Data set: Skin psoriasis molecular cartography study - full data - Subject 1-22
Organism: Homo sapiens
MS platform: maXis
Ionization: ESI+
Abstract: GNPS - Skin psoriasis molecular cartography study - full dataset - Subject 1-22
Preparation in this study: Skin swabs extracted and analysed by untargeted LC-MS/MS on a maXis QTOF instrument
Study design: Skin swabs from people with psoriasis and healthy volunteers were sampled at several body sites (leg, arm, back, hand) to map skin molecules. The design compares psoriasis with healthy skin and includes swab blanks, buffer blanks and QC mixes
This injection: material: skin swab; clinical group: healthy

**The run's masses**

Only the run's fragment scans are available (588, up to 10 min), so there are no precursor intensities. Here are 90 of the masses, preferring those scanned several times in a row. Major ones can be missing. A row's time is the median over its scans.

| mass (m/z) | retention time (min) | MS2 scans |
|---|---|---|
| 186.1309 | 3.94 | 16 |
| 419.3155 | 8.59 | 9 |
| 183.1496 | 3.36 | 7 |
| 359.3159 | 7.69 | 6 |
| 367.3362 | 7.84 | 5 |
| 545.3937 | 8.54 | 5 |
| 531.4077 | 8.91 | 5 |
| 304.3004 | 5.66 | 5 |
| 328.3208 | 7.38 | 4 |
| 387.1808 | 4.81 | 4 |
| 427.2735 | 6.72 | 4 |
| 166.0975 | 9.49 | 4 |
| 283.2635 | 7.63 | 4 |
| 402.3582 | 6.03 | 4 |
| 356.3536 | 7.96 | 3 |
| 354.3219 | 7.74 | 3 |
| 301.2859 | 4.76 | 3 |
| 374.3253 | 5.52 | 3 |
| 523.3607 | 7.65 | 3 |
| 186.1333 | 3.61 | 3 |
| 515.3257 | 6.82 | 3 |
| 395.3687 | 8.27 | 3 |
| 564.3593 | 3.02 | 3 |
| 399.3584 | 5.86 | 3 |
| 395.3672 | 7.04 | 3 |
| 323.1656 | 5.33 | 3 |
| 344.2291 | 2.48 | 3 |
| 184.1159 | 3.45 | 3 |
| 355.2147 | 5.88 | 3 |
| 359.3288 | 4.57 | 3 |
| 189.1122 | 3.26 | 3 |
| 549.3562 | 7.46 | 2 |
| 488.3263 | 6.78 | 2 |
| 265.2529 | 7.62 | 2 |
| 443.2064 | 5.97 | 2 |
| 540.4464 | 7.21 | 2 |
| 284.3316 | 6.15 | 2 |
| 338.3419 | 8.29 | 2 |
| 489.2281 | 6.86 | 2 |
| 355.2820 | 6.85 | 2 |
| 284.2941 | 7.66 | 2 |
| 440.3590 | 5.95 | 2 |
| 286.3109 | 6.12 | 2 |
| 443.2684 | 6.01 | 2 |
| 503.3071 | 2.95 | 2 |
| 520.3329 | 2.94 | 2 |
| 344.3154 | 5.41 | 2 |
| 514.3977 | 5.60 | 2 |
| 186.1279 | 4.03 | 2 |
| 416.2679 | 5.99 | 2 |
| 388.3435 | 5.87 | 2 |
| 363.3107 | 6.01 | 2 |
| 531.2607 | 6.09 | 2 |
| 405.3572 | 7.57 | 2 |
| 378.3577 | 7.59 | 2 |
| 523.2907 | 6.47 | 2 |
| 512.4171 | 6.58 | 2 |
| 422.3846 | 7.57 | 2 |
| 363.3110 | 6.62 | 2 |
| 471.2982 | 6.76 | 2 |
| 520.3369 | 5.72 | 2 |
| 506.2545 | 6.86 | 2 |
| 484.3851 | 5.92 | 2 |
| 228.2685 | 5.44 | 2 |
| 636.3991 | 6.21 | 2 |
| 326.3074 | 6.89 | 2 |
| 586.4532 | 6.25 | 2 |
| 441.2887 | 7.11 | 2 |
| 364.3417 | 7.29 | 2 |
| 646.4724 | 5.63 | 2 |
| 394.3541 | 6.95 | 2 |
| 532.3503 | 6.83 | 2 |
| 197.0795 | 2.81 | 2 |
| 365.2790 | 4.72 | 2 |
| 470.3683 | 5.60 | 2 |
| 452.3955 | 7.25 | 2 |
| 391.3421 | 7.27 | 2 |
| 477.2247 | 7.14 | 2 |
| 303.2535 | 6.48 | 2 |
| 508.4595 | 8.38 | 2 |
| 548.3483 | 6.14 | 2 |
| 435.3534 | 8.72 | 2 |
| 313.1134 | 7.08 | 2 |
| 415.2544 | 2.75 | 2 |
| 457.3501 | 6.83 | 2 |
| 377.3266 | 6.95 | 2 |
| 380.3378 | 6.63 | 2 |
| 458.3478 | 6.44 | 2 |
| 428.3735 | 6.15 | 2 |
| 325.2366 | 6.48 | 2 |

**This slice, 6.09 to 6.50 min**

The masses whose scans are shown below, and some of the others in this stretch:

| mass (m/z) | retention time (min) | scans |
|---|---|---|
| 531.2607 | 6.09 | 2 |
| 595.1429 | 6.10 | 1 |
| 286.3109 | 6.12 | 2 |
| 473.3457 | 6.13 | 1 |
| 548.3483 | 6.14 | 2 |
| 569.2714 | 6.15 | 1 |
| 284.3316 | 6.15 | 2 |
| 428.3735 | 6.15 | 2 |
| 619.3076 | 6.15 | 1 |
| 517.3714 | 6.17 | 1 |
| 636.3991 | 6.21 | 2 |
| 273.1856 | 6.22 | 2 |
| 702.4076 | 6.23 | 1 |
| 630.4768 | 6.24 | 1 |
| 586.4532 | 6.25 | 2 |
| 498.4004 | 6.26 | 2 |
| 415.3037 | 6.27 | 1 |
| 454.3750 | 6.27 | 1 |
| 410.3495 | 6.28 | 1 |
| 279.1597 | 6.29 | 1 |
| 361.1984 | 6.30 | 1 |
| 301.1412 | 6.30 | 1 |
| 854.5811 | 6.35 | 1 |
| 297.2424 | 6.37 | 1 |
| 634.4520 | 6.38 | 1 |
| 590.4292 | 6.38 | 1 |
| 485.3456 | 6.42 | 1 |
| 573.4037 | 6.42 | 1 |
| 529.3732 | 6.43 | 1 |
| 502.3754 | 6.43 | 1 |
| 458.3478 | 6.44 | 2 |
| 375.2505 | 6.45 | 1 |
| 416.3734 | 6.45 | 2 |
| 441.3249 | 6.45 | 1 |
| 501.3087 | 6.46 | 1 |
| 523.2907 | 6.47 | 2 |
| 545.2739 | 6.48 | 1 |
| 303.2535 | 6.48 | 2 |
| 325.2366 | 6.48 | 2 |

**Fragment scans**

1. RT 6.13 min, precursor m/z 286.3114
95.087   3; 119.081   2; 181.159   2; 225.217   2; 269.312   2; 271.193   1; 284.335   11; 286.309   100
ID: Ion formula probably C18H40NO+. A better scan would help confirm this.

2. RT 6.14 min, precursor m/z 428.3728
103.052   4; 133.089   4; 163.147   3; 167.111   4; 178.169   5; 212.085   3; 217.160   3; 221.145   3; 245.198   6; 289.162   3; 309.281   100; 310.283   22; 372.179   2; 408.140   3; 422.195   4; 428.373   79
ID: Composition C25H50NO4+; not identified further. A better scan would help confirm this.

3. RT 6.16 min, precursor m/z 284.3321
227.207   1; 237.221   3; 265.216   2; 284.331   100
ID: Ion formula probably C19H42N+.

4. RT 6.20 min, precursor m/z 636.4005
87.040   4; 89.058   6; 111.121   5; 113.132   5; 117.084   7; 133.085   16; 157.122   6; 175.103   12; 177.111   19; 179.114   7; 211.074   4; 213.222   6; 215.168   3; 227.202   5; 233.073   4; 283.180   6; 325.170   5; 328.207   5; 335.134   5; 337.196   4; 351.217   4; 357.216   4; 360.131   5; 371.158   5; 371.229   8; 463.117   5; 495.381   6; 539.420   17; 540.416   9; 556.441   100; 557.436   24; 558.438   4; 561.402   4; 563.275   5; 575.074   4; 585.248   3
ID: C28H62NO12S+; most likely C28H58O12S as [M+NH4]+. No structure assigned.

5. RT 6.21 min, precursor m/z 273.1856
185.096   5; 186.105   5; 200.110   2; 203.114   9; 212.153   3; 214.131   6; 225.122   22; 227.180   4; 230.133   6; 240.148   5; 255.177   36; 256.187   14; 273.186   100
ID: [M+H]+ of C18H24O2; best candidate, uncertain: Galaxolidone, CC1COC(=O)c2cc3c(cc21)C(C)(C)C(C)C3(C)C.

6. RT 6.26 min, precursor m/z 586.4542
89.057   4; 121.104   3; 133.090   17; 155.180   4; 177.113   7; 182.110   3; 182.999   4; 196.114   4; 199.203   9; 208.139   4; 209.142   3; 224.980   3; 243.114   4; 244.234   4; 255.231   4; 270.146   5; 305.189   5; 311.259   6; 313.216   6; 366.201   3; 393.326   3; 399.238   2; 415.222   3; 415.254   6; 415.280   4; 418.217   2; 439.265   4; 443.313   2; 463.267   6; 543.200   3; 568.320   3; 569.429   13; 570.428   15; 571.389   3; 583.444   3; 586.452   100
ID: Composition C29H64NO10+; not identified further. A better scan would help confirm this.

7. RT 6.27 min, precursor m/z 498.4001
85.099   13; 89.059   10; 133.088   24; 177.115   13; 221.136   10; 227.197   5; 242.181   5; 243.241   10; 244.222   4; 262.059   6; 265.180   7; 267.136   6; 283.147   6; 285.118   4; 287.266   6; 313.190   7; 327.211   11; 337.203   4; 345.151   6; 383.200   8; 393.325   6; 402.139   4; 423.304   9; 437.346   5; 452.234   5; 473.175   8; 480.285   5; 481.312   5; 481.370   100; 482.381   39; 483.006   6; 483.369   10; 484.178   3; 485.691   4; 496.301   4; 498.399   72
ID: Ion formula probably C25H56NO8+. A better scan would help confirm this. Estimated probability 0.88.
Fragment ions: 89.059 C4H9O2+; 177.115 C11H15NO+•; 265.180 C16H25O3+; 437.346 C23H49O7+ (C2H7NO lost); 481.370 C25H53O8+ (NH3 lost); 498.399 C25H56NO8+ precursor

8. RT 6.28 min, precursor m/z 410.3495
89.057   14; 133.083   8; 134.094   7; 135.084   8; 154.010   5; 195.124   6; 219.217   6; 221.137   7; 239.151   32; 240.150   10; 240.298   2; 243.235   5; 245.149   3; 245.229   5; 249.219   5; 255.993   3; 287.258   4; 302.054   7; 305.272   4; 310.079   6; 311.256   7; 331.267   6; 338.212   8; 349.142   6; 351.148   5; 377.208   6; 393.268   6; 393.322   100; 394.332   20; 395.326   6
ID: Tentatively 2-[2-[2-[2-(2-undecoxyethoxy)ethoxy]ethoxy]ethoxy]ethanol, CCCCCCCCCCCOCCOCCOCCOCCOCCO or a related isomer (C21H44O6, [M+NH4]+). Estimated probability 0.50. Class: Organooxygen compounds. A better scan would help confirm this.
Chance of each structure for C21H44O6 [M+NH4]+: 2-[2-[2-[2-(2-undecoxyethoxy)ethoxy]ethoxy]ethoxy]ethanol, CCCCCCCCCCCOCCOCCOCCOCCOCCO: 37%; CC(C)CCCCCCCCOCCOCCOCCOCCOCCO: 8%; CCC(C)CCCCCCCOCCOCCOCCOCCOCCO: 5%; CCCCCCCC(C)CCOCCOCCOCCOCCOCCO: 3%; other: 47%
Fragment ions: 195.124 C8H19O5+; 311.256 C19H35O3+; 393.322 C21H45O6+ (NH3 lost)

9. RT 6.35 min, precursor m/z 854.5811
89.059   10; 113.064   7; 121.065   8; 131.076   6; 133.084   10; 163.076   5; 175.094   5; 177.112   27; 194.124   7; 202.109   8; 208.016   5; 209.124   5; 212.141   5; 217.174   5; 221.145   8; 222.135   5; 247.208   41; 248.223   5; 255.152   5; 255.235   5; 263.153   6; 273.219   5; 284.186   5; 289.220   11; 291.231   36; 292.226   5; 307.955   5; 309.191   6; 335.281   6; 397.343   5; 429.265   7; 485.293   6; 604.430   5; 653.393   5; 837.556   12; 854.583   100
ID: Ion formula probably C43H84NO15+. Estimated probability 0.59.
Chance of each structure for C43H80O15 [M+NH4]+: CCCCCCCCCc1ccc(OCCOCCOCCOCCOCCOCCOCCOCCOCCOCCOCCOCCOCCOCCO)cc1: 14%; other: 86%
Fragment ions: 89.059 C4H9O2+; 121.065 C8H9O+; 163.076 C10H11O2+; 177.112 C8H17O4+; 202.109 C9H16NO4+; 222.135 C9H20NO5+; 248.223 C13H30NO3+; 263.153 C15H21NO3+•; 284.186 C15H26NO4+; 291.231 C19H31O2+; 292.226 C18H30NO2+; 309.191 C14H29O7+; 429.265 C26H37O5+; 485.293 C22H45O11+; 837.556 C43H81O15+ (NH3 lost); 854.583 C43H84NO15+ precursor

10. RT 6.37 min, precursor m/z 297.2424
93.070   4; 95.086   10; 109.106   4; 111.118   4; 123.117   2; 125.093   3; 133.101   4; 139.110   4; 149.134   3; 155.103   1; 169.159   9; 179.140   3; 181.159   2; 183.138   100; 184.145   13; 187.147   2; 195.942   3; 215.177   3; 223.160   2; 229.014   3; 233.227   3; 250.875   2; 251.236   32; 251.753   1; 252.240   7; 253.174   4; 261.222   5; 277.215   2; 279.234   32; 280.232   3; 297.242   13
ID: C18H33O3+; most likely C18H32O3 as [M+H]+. No structure assigned. Estimated probability 0.87.
Fragment ions: 95.086 C7H11+; 111.118 C8H15+ (C10H18O3 lost); 133.101 C10H13+; 169.159 C11H21O+ (C7H12O2 lost); 183.138 C11H19O2+ (C7H14O lost); 251.236 C17H31O+ (CH2O2 lost); 261.222 C18H29O+ (2 H2O lost); 297.242 C18H33O3+ precursor

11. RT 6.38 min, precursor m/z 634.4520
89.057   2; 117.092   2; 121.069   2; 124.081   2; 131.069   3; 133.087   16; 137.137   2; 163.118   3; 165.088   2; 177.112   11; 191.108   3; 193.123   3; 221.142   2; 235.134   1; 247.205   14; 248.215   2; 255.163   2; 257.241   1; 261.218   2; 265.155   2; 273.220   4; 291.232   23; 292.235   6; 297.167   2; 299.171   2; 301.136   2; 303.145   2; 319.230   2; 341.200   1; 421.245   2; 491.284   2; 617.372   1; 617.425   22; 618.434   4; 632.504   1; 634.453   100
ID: [M+NH4]+ of C33H60O10; best candidate, uncertain: Nonoxynol-9, CCCCCCCCCc1ccc(OCCOCCOCCOCCOCCOCCOCCOCCOCCO)cc1. Estimated probability 0.51. Class: Phenol ethers.
Chance of each structure for C33H60O10 [M+NH4]+: Nonoxynol-9, CCCCCCCCCc1ccc(OCCOCCOCCOCCOCCOCCOCCOCCOCCO)cc1: 51%; CCC(C)CCC(CC)c1ccc(OCCOCCOCCOCCOCCOCCOCCOCCOCCO)cc1: 7%; CCC(C)CC(C)(CC)c1ccc(OCCOCCOCCOCCOCCOCCOCCOCCOCCO)cc1: 6%; CCCCCCC(C)(C)c1ccc(OCCOCCOCCOCCOCCOCCOCCOCCOCCO)cc1: 5%; other: 31%
Fragment ions: 131.069 C6H11O3+; 177.112 C8H17O4+; 193.123 C12H17O2+; 235.134 C14H19O3+; 247.205 C17H27O+; 273.220 C19H29O+; 291.232 C19H31O2+; 297.167 C16H25O5+; 299.171 C12H27O8+; 303.145 C14H23O7+; 421.245 C20H37O9+; 491.284 C24H43O10+ (C9H21N lost); 617.425 C33H61O10+ (NH3 lost); 634.453 C33H64NO10+ precursor

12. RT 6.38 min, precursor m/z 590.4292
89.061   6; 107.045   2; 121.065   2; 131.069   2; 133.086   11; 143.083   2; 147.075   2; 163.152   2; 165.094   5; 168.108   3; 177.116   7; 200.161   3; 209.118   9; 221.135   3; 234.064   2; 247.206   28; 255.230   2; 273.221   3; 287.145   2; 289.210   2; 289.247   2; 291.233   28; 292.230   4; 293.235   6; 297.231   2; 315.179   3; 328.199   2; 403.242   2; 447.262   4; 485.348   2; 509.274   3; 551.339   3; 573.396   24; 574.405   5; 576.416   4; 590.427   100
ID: Ion formula probably C31H60NO9+. Estimated probability 0.58.
Fragment ions: 121.065 C8H9O+; 177.116 C11H15NO+•; 209.118 C12H17O3+; 247.206 C17H27O+; 273.221 C19H29O+; 287.145 C21H19O+; 291.233 C19H31O2+; 315.179 C16H27O6+; 328.199 C13H30NO8+; 447.262 C22H39O9+ (C9H21N lost); 485.348 C27H49O7+ (C4H11NO2 lost); 573.396 C31H57O9+ (NH3 lost); 590.427 C31H60NO9+ precursor

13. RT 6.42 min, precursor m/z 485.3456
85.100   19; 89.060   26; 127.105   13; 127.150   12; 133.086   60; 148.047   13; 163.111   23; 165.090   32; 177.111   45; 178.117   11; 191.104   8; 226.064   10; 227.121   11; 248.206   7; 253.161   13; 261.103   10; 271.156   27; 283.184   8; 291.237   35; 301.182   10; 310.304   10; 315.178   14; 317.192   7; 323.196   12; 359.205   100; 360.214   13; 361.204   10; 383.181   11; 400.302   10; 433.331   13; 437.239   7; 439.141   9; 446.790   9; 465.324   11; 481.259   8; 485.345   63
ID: Ion formula probably C27H49O7+. Estimated probability 0.83.
Chance of each structure for C27H48O7 [M+H]+: CCCCCCCCCc1ccc(OCCOCCOCCOCCOCCOCCO)cc1: 38%; CCCCCCCCCc1ccccc1OCCOCCOCCOCCOCCOCCO: 10%; CCCCCCCCCOCCOCCOCCOCCOCCOCCOc1ccccc1: 6%; CCCCCC(C)(CC)c1ccc(OCCOCCOCCOCCOCCOCCO)cc1: 6%; CCCCCCC(C)(C)c1ccc(OCCOCCOCCOCCOCCOCCO)cc1: 5%; other: 35%
Fragment ions: 85.100 C6H13+; 163.111 C11H15O+; 165.090 C10H13O2+; 315.178 C16H27O6+ (C11H22O lost); 359.205 C18H31O7+ (C9H18 lost); 485.345 C27H49O7+ precursor

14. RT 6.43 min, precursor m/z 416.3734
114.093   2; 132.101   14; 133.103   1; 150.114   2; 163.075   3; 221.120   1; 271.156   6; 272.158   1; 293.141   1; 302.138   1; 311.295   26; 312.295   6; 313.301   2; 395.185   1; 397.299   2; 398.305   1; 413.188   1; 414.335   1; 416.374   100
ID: C24H50NO4+; most likely C24H49NO4 as [M+H]+. No structure assigned. Estimated probability 0.89. Class: Fatty Acyls. A better scan would help confirm this.
Chance of each structure for C24H49NO4 [M+H]+: CCCCCCCCCCCCCCCCCC(=O)OCCN(CCO)CCO: 28%; other: 72%
Fragment ions: 132.101 C6H14NO2+; 311.295 C20H39O2+ (C4H11NO2 lost); 416.374 C24H50NO4+ precursor

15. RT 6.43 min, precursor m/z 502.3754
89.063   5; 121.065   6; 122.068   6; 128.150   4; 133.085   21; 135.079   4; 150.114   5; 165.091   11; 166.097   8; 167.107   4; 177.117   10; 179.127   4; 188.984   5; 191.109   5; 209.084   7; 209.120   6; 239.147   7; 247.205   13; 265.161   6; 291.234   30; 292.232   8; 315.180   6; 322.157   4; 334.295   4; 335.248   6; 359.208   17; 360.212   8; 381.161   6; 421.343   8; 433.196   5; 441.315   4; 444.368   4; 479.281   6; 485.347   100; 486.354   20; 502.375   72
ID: C27H52NO7+; most likely C27H48O7 as [M+NH4]+. No structure assigned. A better scan would help confirm this. Estimated probability 0.83.
Chance of each structure for C27H48O7 [M+NH4]+: CCCCCCC(C)(C)c1ccc(OCCOCCOCCOCCOCCOCCO)cc1: 11%; CCCCCCCCCc1ccc(OCCOCCOCCOCCOCCOCCO)cc1: 10%; other: 79%
Fragment ions: 121.065 C8H9O+; 165.091 C10H13O2+; 167.107 C10H15O2+; 239.147 C10H23O6+; 247.205 C17H27O+; 315.180 C16H27O6+ (C11H25NO lost); 334.295 C18H40NO4+ (C9H12O3 lost); 359.208 C18H31O7+ (C9H21N lost); 444.368 C25H50NO5+ (C2H2O2 lost); 485.347 C27H49O7+ (NH3 lost); 502.375 C27H52NO7+ precursor

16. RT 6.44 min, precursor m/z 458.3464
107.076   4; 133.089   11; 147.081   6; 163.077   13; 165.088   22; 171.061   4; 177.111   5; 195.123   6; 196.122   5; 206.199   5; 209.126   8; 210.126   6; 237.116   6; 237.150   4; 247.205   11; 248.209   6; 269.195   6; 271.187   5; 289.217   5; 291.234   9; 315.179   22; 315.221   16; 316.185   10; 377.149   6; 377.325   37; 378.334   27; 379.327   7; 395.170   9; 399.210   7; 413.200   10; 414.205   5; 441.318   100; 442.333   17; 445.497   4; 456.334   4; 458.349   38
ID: Composition C25H48NO6+; not identified further. Estimated probability 0.94. Class: Benzene and substituted derivatives. A better scan would help confirm this.
Fragment ions: 147.081 C10H11O+; 195.123 C8H19O5+; 247.205 C17H27O+; 315.179 C16H27O6+ (C9H21N lost); 377.325 C21H45O5+ (C4H3NO lost); 378.334 C24H44NO2+ (CH4O4 lost); 441.318 C25H45O6+ (NH3 lost); 458.349 C25H48NO6+ precursor

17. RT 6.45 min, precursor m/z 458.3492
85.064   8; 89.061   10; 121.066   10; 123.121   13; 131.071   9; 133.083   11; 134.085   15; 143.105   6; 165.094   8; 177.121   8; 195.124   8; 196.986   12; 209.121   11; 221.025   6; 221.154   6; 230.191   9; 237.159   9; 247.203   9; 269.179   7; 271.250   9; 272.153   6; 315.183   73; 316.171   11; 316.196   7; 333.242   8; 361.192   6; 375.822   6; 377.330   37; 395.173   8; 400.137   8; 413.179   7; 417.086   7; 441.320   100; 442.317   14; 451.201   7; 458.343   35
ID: Composition C25H48NO6+; not identified further. A better scan would help confirm this. Estimated probability 0.93.
Fragment ions: 85.064 C5H9O+; 121.066 C8H9O+; 131.071 C6H11O3+; 209.121 C15H15N+•; 221.154 C14H21O2+; 230.191 C16H24N+; 377.330 C24H43NO2+•; 441.320 C25H45O6+ (NH3 lost); 442.317 C24H44NO6+ (CH4 lost); 458.343 C25H48NO6+ precursor

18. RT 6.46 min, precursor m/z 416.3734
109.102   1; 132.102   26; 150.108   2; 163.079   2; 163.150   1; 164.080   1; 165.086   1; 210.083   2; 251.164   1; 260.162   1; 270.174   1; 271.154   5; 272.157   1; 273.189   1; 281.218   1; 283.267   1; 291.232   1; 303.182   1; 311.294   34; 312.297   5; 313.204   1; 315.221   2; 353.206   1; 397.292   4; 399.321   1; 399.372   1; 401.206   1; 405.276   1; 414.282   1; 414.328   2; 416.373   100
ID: C24H50NO4+; most likely C24H49NO4 as [M+H]+. No structure assigned. Estimated probability 0.89. Class: Fatty Acyls. A better scan would help confirm this.
Chance of each structure for C24H49NO4 [M+H]+: CCCCCCCCCCCCCCCCCC(=O)OCCN(CCO)CCO: 28%; other: 72%
Fragment ions: 132.102 C6H14NO2+; 311.294 C20H39O2+ (C4H11NO2 lost); 416.373 C24H50NO4+ precursor

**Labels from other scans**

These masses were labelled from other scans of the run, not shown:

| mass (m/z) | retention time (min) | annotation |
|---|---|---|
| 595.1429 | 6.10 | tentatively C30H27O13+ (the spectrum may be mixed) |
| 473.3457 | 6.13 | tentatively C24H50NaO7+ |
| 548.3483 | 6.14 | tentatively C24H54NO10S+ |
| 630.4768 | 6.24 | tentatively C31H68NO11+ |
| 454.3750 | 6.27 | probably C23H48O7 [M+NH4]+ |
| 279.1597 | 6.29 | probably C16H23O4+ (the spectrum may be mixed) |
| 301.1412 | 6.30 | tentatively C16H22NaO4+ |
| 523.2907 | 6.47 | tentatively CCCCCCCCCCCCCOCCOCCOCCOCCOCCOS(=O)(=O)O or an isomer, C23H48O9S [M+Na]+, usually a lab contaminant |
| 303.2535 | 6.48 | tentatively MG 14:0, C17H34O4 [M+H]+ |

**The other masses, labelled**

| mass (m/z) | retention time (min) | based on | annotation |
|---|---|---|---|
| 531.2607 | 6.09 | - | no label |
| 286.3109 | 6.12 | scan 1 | tentatively C18H40NO+ |
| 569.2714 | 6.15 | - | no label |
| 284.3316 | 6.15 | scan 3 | tentatively C19H42N+ |
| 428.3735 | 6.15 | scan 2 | probably C25H50NO4+ |
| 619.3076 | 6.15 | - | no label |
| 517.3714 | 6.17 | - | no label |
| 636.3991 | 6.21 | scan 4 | probably C28H58O12S [M+NH4]+ |
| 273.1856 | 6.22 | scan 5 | tentatively Galaxolidone, C18H24O2 [M+H]+, usually a lab contaminant |
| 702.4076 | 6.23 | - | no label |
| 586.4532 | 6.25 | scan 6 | probably C29H64NO10+ |
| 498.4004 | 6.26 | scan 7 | tentatively C25H56NO8+ |
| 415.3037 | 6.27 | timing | probably [M+Na]+ of the molecule that gives 410.3495 (C21H44O6), usually a lab contaminant |
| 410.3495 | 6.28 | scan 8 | tentatively 2-[2-[2-[2-(2-undecoxyethoxy)ethoxy]ethoxy]ethoxy]ethanol or an isomer, C21H44O6 [M+NH4]+, usually a lab contaminant |
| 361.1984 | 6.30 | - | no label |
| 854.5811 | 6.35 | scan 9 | tentatively C43H84NO15+ |
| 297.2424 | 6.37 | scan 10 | probably C18H32O3 [M+H]+ |
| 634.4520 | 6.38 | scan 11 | tentatively Nonoxynol-9, C33H60O10 [M+NH4]+, usually a lab contaminant |
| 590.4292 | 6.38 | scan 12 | tentatively C31H60NO9+ |
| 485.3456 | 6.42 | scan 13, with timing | probably [M+H]+ of the molecule that gives 502.3754 (C27H48O7) |
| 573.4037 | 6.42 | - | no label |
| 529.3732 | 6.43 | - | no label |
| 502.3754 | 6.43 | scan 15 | probably C27H48O7 [M+NH4]+ |
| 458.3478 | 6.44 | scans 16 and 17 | probably C25H48NO6+ |
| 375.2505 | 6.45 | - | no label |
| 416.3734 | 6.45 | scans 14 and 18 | probably C24H49NO4 [M+H]+ |
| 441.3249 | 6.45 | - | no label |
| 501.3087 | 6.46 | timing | probably [M+H]+ of the molecule that gives 523.2907 (tentatively CCCCCCCCCCCCCOCCOCCOCCOCCOCCOS(=O)(=O)O or an isomer), usually a lab contaminant |
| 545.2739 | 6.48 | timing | probably [M+2Na-H]+ of the molecule that gives 523.2907 (tentatively CCCCCCCCCCCCCOCCOCCOCCOCCOCCOS(=O)(=O)O or an isomer), usually a lab contaminant |
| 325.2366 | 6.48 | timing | probably [M+Na]+ of the molecule that gives 303.2535 (tentatively MG 14:0) |

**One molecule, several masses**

- At 6.28 min, 2 masses probably come from one molecule, tentatively 2-[2-[2-[2-(2-undecoxyethoxy)ethoxy]ethoxy]ethoxy]ethanol or an isomer (C21H44O6), usually a lab contaminant: 410.3495 [M+NH4]+ and 415.3037 [M+Na]+.
- At 6.43 min, 2 masses probably come from one molecule, C27H48O7: 502.3754 [M+NH4]+ and 485.3456 [M+H]+.
- At 6.47 min, 3 masses probably come from one molecule, tentatively CCCCCCCCCCCCCOCCOCCOCCOCCOCCOS(=O)(=O)O or an isomer (C23H48O9S), usually a lab contaminant: 523.2907 [M+Na]+, 501.3087 [M+H]+ and 545.2739 [M+2Na-H]+.
- At 6.48 min, 2 masses probably come from one molecule, tentatively MG 14:0 (C17H34O4): 303.2535 [M+H]+ and 325.2366 [M+Na]+.